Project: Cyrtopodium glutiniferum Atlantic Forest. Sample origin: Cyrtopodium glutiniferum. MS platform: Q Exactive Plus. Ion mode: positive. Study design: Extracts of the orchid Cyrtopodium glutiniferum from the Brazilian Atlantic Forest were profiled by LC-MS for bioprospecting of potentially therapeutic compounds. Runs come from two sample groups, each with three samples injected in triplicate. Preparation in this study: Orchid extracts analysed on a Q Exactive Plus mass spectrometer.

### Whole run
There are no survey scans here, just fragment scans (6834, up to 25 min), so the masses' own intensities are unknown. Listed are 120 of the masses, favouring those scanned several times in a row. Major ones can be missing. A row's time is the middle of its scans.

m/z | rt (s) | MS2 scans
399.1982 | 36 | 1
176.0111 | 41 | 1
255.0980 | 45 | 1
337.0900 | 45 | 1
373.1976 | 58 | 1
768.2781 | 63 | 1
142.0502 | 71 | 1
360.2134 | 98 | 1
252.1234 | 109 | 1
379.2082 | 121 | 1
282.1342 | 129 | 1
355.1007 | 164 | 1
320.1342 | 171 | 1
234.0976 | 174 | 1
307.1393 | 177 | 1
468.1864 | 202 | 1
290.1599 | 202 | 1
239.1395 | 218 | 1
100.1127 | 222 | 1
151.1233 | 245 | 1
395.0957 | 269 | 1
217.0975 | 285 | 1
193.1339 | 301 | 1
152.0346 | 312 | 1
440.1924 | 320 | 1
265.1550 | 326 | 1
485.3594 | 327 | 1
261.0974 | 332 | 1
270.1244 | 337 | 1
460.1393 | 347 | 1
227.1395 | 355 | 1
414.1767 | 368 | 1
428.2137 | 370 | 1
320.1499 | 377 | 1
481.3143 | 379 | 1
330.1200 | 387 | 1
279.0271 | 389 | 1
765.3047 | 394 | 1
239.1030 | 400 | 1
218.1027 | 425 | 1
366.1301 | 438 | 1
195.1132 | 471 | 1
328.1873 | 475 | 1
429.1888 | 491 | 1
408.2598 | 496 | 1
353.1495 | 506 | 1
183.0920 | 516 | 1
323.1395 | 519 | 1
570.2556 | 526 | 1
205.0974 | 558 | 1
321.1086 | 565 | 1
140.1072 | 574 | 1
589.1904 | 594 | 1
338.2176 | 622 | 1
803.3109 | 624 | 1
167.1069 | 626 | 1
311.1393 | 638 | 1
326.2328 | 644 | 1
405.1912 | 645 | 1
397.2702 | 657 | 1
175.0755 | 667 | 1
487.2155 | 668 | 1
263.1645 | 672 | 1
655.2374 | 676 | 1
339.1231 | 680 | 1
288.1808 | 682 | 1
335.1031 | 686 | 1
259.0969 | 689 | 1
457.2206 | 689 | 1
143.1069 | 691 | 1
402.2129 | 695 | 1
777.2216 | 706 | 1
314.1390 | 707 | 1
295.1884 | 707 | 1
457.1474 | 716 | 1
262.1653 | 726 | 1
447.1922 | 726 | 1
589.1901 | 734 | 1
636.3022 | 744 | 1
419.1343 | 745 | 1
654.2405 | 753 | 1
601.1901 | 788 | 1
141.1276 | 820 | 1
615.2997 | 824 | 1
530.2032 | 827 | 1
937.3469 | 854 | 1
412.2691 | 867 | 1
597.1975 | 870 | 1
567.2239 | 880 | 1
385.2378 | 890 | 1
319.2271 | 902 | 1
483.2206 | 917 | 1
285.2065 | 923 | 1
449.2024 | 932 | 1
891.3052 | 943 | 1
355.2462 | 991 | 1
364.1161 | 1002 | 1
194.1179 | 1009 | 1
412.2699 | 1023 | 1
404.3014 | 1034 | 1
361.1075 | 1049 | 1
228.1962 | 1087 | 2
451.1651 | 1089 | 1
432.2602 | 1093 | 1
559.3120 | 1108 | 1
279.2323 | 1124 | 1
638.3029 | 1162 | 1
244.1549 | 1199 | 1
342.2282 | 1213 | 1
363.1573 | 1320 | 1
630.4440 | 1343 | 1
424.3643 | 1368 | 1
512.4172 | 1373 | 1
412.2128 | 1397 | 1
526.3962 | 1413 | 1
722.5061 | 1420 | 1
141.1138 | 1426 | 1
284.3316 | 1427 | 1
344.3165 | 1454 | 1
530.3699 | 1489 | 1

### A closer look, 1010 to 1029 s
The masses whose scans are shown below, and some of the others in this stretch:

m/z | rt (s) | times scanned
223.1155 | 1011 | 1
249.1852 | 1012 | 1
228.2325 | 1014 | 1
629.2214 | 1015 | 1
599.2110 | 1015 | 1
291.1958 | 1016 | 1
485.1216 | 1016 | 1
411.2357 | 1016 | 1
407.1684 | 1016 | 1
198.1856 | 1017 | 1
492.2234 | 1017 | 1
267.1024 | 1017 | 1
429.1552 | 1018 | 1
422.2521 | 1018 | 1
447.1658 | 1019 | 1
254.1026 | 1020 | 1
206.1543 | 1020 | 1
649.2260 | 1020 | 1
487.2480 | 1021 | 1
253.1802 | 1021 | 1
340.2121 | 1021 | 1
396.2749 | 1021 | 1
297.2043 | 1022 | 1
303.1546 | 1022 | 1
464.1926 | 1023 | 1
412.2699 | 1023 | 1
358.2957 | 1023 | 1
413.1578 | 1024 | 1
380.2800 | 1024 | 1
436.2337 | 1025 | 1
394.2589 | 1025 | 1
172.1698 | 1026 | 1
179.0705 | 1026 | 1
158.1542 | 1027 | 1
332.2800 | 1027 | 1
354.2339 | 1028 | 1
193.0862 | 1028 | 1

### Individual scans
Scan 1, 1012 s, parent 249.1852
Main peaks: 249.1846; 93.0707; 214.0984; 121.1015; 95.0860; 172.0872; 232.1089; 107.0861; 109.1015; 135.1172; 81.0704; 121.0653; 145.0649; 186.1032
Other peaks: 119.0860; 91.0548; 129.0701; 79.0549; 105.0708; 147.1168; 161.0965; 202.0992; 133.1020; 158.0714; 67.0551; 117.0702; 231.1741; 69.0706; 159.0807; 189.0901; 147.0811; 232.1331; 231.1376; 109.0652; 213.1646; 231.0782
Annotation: Neutral losses: H2O to 231.1741, 2 H2O to 213.1646. Small ions: 161.0965 C11H13O+, 135.1172 C10H15+, 133.1020 C10H13+, 121.1015 C9H13+, 121.0653 C8H9O+, 119.0860 C9H11+, 117.0702 C9H9+, 109.1015 C8H13+, 109.0652 C7H9O+, 107.0861 C8H11+, 105.0708 C8H9+, 95.0860 C7H11+, 93.0707 C7H9+, 91.0548 C7H7+, 81.0704 C6H9+, 79.0549 C6H7+, 69.0706 C5H9+.

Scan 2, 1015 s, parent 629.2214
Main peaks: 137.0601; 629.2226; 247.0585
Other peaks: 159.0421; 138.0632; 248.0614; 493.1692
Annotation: C30H38NaO13+; most likely C30H38O13 as [M+Na]+. No structure assigned.
Peaks: m/z 137.0601 C8H9O2+; m/z 159.0421 C8H8NaO2+; m/z 247.0585 C11H12NaO5+; m/z 629.2226 precursor

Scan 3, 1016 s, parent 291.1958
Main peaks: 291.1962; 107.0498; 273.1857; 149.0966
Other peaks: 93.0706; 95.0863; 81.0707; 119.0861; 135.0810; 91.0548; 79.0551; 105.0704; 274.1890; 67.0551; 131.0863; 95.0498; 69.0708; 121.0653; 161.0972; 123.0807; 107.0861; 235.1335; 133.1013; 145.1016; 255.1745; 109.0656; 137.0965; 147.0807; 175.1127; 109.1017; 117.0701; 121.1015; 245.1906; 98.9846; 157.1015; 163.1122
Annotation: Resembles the [M+H]+ spectrum of FA 18:4;O (m/z 293.2111); the precursor differs by -H2. That gives C18H26O3 ([M+H]+). Reads as two fewer hydrogens (one more ring or double bond). Treat the relationship as a lead only.
Peaks: m/z 67.0551 C5H7+; m/z 69.0708 C5H9+; m/z 79.0551 C6H7+; m/z 81.0707 C6H9+; m/z 91.0548 C7H7+; m/z 93.0706 C7H9+; m/z 95.0498 C6H7O+; m/z 95.0863 C7H11+; m/z 105.0704 C8H9+; m/z 107.0498 C7H7O+; m/z 107.0861 C8H11+; m/z 109.0656 C7H9O+; m/z 109.1017 C8H13+; m/z 117.0701 C9H9+; m/z 119.0861 C9H11+; m/z 121.0653 C8H9O+; m/z 121.1015 C9H13+; m/z 123.0807 C8H11O+; m/z 131.0863 C10H11+; m/z 133.1013 C10H13+; m/z 135.0810 C9H11O+; m/z 137.0965 C9H13O+; m/z 145.1016 C11H13+; m/z 147.0807 C10H11O+; m/z 149.0966 C10H13O+; m/z 157.1015 C12H13+; m/z 161.0972 C11H13O+; m/z 163.1122 C11H15O+; m/z 175.1127 C12H15O+; m/z 273.1857 C18H25O2+ (H2O lost); m/z 291.1962 precursor

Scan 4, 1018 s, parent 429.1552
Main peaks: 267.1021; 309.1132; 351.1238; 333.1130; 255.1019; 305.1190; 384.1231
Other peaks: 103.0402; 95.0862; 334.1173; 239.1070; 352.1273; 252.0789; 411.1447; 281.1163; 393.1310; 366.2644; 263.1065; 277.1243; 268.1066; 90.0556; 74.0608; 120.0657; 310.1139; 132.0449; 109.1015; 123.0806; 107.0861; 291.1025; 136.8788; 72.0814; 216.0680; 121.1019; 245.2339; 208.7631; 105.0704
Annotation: The ion is C23H25O8+.
Peaks: m/z 95.0862 C7H11+; m/z 103.0402 C4H7O3+; m/z 105.0704 C8H9+; m/z 107.0861 C8H11+; m/z 109.1015 C8H13+; m/z 121.1019 C9H13+; m/z 123.0806 C8H11O+; m/z 239.1070 C16H15O2+; m/z 252.0789 C16H12O3+•; m/z 255.1019 C16H15O3+; m/z 267.1021 C17H15O3+; m/z 277.1243 C19H17O2+; m/z 291.1025 C19H15O3+; m/z 305.1190 C20H17O3+; m/z 309.1132 C19H17O4+; m/z 333.1130 C21H17O4+; m/z 351.1238 C21H19O5+ (C2H6O3 lost); m/z 384.1231 C21H20O7+•; m/z 411.1447 C23H23O7+ (H2O lost)

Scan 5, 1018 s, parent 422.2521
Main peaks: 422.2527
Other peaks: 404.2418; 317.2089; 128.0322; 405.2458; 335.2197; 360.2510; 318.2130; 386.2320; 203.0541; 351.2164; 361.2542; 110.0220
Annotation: C21H37NNaO6+; most likely C21H37NO6 as [M+Na]+. No structure assigned.
Peaks: m/z 128.0322 C3H7NNaO3+; m/z 203.0541 C6H12NaO6+; m/z 351.2164 C18H32NaO5+ (C3H5NO lost); m/z 404.2418 C21H35NNaO5+ (H2O lost); m/z 422.2527 precursor

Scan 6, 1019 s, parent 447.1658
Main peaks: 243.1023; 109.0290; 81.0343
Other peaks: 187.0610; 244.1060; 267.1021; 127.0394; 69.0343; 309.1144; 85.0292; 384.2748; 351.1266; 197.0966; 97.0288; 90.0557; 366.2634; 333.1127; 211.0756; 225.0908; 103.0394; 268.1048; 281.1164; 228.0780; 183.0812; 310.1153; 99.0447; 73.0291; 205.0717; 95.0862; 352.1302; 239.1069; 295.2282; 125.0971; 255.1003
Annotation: C23H27O9+; most likely C23H26O9 as [M+H]+. No structure assigned.
Peaks: m/z 69.0343 C4H5O+; m/z 81.0343 C5H5O+; m/z 85.0292 C4H5O2+; m/z 97.0288 C5H5O2+; m/z 103.0394 C4H7O3+; m/z 109.0290 C6H5O2+; m/z 127.0394 C6H7O3+; m/z 187.0610 C8H11O5+; m/z 197.0966 C14H13O+; m/z 211.0756 C14H11O2+; m/z 243.1023 C15H15O3+; m/z 267.1021 C17H15O3+; m/z 309.1144 C19H17O4+

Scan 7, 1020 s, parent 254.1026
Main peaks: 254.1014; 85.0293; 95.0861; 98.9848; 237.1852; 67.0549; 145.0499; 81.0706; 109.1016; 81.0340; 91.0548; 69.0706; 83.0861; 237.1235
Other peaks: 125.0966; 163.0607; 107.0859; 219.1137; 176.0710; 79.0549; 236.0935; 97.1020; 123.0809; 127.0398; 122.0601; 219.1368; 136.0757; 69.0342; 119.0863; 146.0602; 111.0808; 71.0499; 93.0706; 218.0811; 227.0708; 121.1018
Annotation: Neutral losses: H2O to 236.0935, 2 H2O to 218.0811, C5H8O4 to 122.0601. Small ions: 127.0398 C6H7O3+, 125.0966 C8H13O+, 123.0809 C8H11O+, 121.1018 C9H13+, 119.0863 C9H11+, 111.0808 C7H11O+, 109.1016 C8H13+, 107.0859 C8H11+, 97.1020 C7H13+, 95.0861 C7H11+, 93.0706 C7H9+, 91.0548 C7H7+, 85.0293 C4H5O2+, 83.0861 C6H11+, 81.0706 C6H9+, 81.0340 C5H5O+, 79.0549 C6H7+, 71.0499 C4H7O+, 69.0706 C5H9+, 69.0342 C4H5O+, 67.0549 C5H7+.

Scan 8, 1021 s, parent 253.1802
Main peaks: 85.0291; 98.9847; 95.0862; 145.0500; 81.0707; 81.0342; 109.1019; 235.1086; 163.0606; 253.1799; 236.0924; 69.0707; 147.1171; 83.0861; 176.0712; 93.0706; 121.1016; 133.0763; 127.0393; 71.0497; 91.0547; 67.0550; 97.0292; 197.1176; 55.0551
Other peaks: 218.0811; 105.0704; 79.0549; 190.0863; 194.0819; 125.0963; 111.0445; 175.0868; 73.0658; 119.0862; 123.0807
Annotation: Neutral losses: C4H8 to 197.1176. Small ions: 127.0393 C6H7O3+, 125.0963 C8H13O+, 123.0807 C8H11O+, 121.1016 C9H13+, 119.0862 C9H11+, 111.0445 C6H7O2+, 109.1019 C8H13+, 105.0704 C8H9+, 97.0292 C5H5O2+, 95.0862 C7H11+, 93.0706 C7H9+, 91.0547 C7H7+, 85.0291 C4H5O2+, 83.0861 C6H11+, 81.0707 C6H9+, 81.0342 C5H5O+, 79.0549 C6H7+, 71.0497 C4H7O+, 69.0707 C5H9+, 67.0550 C5H7+.

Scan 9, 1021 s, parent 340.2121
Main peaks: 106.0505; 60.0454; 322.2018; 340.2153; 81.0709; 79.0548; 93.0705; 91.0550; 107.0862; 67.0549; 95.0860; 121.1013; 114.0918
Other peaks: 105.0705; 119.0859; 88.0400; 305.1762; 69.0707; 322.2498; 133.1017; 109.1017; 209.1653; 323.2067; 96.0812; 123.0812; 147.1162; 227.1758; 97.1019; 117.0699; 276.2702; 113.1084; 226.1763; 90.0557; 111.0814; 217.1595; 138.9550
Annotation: Ion formula probably C18H30NO5+.
Peaks: m/z 60.0454 C2H6NO+; m/z 67.0549 C5H7+; m/z 69.0707 C5H9+; m/z 79.0548 C6H7+; m/z 81.0709 C6H9+; m/z 88.0400 C3H6NO2+; m/z 90.0557 C3H8NO2+; m/z 91.0550 C7H7+; m/z 93.0705 C7H9+; m/z 95.0860 C7H11+; m/z 96.0812 C6H10N+; m/z 97.1019 C7H13+; m/z 105.0705 C8H9+; m/z 106.0505 C3H8NO3+; m/z 107.0862 C8H11+; m/z 109.1017 C8H13+; m/z 111.0814 C7H11O+; m/z 114.0918 C6H12NO+; m/z 117.0699 C9H9+; m/z 119.0859 C9H11+; m/z 121.1013 C9H13+; m/z 123.0812 C8H11O+; m/z 133.1017 C10H13+; m/z 217.1595 C15H21O+; m/z 305.1762 C18H25O4+ (H2O + NH3 lost); m/z 340.2153 precursor

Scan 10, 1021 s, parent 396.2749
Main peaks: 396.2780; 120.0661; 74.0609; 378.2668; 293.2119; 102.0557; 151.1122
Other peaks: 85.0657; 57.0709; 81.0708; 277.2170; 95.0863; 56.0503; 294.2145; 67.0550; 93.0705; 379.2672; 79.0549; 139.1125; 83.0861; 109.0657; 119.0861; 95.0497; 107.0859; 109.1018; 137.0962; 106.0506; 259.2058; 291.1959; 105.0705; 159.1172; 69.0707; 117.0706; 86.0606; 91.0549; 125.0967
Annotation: C22H38NO5+; most likely C22H37NO5 as [M+H]+. No structure assigned.
Peaks: m/z 56.0503 C3H6N+; m/z 57.0709 C4H9+; m/z 67.0550 C5H7+; m/z 69.0707 C5H9+; m/z 74.0609 C3H8NO+; m/z 79.0549 C6H7+; m/z 81.0708 C6H9+; m/z 83.0861 C6H11+; m/z 85.0657 C5H9O+; m/z 86.0606 C4H8NO+; m/z 91.0549 C7H7+; m/z 93.0705 C7H9+; m/z 95.0497 C6H7O+; m/z 95.0863 C7H11+; m/z 102.0557 C4H8NO2+; m/z 105.0705 C8H9+; m/z 106.0506 C3H8NO3+; m/z 107.0859 C8H11+; m/z 109.0657 C7H9O+; m/z 109.1018 C8H13+; m/z 117.0706 C9H9+; m/z 119.0861 C9H11+; m/z 120.0661 C4H10NO3+; m/z 125.0967 C8H13O+; m/z 137.0962 C9H13O+; m/z 139.1125 C9H15O+; m/z 151.1122 C10H15O+; m/z 159.1172 C12H15+; m/z 277.2170 C18H29O2+; m/z 293.2119 C18H29O3+; m/z 378.2668 C22H36NO4+ (H2O lost); m/z 396.2780 precursor

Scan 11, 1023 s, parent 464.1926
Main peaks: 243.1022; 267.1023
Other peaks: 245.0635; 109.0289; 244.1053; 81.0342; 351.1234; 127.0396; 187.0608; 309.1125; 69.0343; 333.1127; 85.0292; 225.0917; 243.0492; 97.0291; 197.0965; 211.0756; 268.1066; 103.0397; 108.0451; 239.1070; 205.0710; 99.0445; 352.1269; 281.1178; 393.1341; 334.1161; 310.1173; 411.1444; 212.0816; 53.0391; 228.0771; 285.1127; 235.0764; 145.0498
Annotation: Elutes with scan 6, and together they fit one molecule, C23H26O9, as [M+H]+ there and [M+NH4]+ here. That would make the ion C23H30NO9+.
Peaks: m/z 69.0343 C4H5O+; m/z 81.0342 C5H5O+; m/z 85.0292 C4H5O2+; m/z 97.0291 C5H5O2+; m/z 103.0397 C4H7O3+; m/z 109.0289 C6H5O2+; m/z 127.0396 C6H7O3+; m/z 187.0608 C8H11O5+; m/z 197.0965 C14H13O+; m/z 205.0710 C8H13O6+; m/z 211.0756 C14H11O2+; m/z 225.0917 C15H13O2+; m/z 239.1070 C16H15O2+; m/z 243.1022 C15H15O3+; m/z 267.1023 C17H15O3+; m/z 351.1234 C21H19O5+

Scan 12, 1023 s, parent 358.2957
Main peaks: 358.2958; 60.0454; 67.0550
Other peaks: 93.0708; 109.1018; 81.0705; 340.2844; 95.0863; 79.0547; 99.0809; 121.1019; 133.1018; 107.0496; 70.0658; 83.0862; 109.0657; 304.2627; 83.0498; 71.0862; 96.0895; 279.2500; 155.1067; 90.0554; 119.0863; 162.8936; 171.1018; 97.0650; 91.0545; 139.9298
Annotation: The ion is C20H40NO4+.
Peaks: m/z 60.0454 C2H6NO+; m/z 67.0550 C5H7+; m/z 70.0658 C4H8N+; m/z 71.0862 C5H11+; m/z 79.0547 C6H7+; m/z 81.0705 C6H9+; m/z 83.0498 C5H7O+; m/z 83.0862 C6H11+; m/z 90.0554 C3H8NO2+; m/z 91.0545 C7H7+; m/z 93.0708 C7H9+; m/z 95.0863 C7H11+; m/z 97.0650 C6H9O+; m/z 99.0809 C6H11O+; m/z 107.0496 C7H7O+; m/z 109.0657 C7H9O+; m/z 109.1018 C8H13+; m/z 119.0863 C9H11+; m/z 121.1019 C9H13+; m/z 133.1018 C10H13+; m/z 155.1067 C9H15O2+; m/z 171.1018 C9H15O3+; m/z 358.2958 precursor

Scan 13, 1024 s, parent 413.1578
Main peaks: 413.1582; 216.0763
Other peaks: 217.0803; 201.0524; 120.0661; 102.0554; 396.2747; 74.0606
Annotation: C21H26NaO7+; most likely C21H26O7 as [M+Na]+. No structure assigned.
Candidates for C21H26O7 [M+Na]+, with the chance of each: C=CCc1cc(OC)c(OC(CO)C(O)c2ccc(O)c(OC)c2)c(OC)c1 (in silico) 0.07; C=CCc1cc(OC)c(OC(C)C(O)c2cc(O)c(O)c(OC)c2)c(OC)c1 (in silico) 0.06; not listed 0.87
Peaks: m/z 201.0524 C10H10NaO3+; m/z 216.0763 C11H13NaO3+•; m/z 413.1582 precursor

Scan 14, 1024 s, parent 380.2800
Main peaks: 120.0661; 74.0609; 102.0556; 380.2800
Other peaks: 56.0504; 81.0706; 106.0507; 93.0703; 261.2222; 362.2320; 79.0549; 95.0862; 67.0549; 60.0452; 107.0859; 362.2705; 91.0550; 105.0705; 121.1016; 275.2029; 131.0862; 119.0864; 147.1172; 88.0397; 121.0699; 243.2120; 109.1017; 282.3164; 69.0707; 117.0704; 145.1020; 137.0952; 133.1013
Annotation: C22H37NO4, [M+H]+: FA 18:3 amide of threonine or an isomer (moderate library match).
Peaks: m/z 56.0504 C3H6N+; m/z 67.0549 C5H7+; m/z 69.0707 C5H9+; m/z 74.0609 C3H8NO+; m/z 79.0549 C6H7+; m/z 81.0706 C6H9+; m/z 91.0550 C7H7+; m/z 93.0703 C7H9+; m/z 95.0862 C7H11+; m/z 102.0556 C4H8NO2+; m/z 105.0705 C8H9+; m/z 107.0859 C8H11+; m/z 109.1017 C8H13+; m/z 117.0704 C9H9+; m/z 119.0864 C9H11+; m/z 120.0661 C4H10NO3+; m/z 121.1016 C9H13+; m/z 131.0862 C10H11+; m/z 133.1013 C10H13+; m/z 145.1020 C11H13+; m/z 147.1172 C11H15+; m/z 380.2800 precursor

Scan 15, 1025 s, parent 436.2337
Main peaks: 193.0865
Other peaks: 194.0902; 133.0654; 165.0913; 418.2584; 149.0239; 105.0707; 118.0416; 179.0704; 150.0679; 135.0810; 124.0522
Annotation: C23H34NO7+; most likely C23H30O7 as [M+NH4]+. No structure assigned.
Candidates for C23H30O7 [M+NH4]+, with the chance of each: C=CCc1cc(OC)c(OC(C)C(O)c2cc(OC)c(OC)c(OC)c2)c(OC)c1 0.25; C=CCc1cc(OC)c(OC(C)C(OC)c2cc(OC)c(O)c(OC)c2)c(OC)c1 (in silico) 0.09; not listed 0.66
Peaks: m/z 105.0707 C8H9+; m/z 133.0654 C9H9O+; m/z 149.0239 C8H5O3+; m/z 165.0913 C10H13O2+; m/z 179.0704 C10H11O3+; m/z 193.0865 C11H13O3+

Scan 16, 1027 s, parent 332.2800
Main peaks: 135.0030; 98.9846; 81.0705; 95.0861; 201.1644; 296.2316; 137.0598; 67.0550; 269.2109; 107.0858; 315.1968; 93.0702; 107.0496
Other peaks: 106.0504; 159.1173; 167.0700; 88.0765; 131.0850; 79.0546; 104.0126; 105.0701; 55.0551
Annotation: Small ions: 107.0858 C8H11+, 107.0496 C7H7O+, 106.0504 C3H8NO3+, 105.0701 C8H9+, 95.0861 C7H11+, 93.0702 C7H9+, 88.0765 C4H10NO+, 81.0705 C6H9+, 79.0546 C6H7+, 67.0550 C5H7+.

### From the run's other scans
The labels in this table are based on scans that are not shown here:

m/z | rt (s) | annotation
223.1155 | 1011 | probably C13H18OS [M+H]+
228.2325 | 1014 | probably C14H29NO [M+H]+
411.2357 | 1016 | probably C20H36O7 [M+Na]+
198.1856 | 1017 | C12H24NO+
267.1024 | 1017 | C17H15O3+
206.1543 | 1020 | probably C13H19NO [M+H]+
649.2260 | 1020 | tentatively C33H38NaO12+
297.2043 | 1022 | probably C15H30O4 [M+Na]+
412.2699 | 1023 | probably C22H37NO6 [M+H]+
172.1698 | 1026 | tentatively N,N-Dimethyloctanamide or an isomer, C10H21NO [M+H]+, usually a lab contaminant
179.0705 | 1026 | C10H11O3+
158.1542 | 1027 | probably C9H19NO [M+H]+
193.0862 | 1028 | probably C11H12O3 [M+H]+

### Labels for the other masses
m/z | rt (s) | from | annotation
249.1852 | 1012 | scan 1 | no label
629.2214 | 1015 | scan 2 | probably C30H38O13 [M+Na]+
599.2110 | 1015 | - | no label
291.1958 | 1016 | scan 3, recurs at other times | probably C18H26O3 [M+H]+ (perhaps background, or a peak's tail)
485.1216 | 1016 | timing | probably [M+K]+ of the molecule that gives 447.1658 (C23H26O9)
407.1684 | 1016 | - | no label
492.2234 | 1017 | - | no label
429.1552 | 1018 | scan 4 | C23H25O8+
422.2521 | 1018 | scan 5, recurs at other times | probably C21H37NO6 [M+Na]+ (perhaps background, or a peak's tail)
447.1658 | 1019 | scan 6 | probably C23H26O9 [M+H]+
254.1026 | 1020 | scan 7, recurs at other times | no label (perhaps background, or a peak's tail)
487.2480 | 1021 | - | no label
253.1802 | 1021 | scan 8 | no label
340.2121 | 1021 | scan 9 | tentatively C18H30NO5+
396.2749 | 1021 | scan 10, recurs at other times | probably C22H37NO5 [M+H]+ (perhaps background, or a peak's tail)
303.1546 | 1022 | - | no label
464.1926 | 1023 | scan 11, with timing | probably [M+NH4]+ of the molecule that gives 447.1658 (C23H26O9)
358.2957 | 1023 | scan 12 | C20H40NO4+
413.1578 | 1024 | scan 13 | probably C21H26O7 [M+Na]+
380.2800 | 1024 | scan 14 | tentatively FA 18:3 amide of threonine or an isomer, C22H37NO4 [M+H]+
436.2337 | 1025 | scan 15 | probably C23H30O7 [M+NH4]+
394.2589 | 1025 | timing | probably [M+H-H2O]+ of the molecule that gives 412.2699 (C22H37NO6)
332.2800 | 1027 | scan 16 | no label
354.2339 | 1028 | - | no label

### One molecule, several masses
- At 1019 s, 3 masses probably come from one molecule, C23H26O9: 447.1658 [M+H]+, 464.1926 [M+NH4]+ and 485.1216 [M+K]+.
- At 1023 s, 2 masses probably come from one molecule, C22H37NO6: 412.2699 [M+H]+ and 394.2589 [M+H-H2O]+.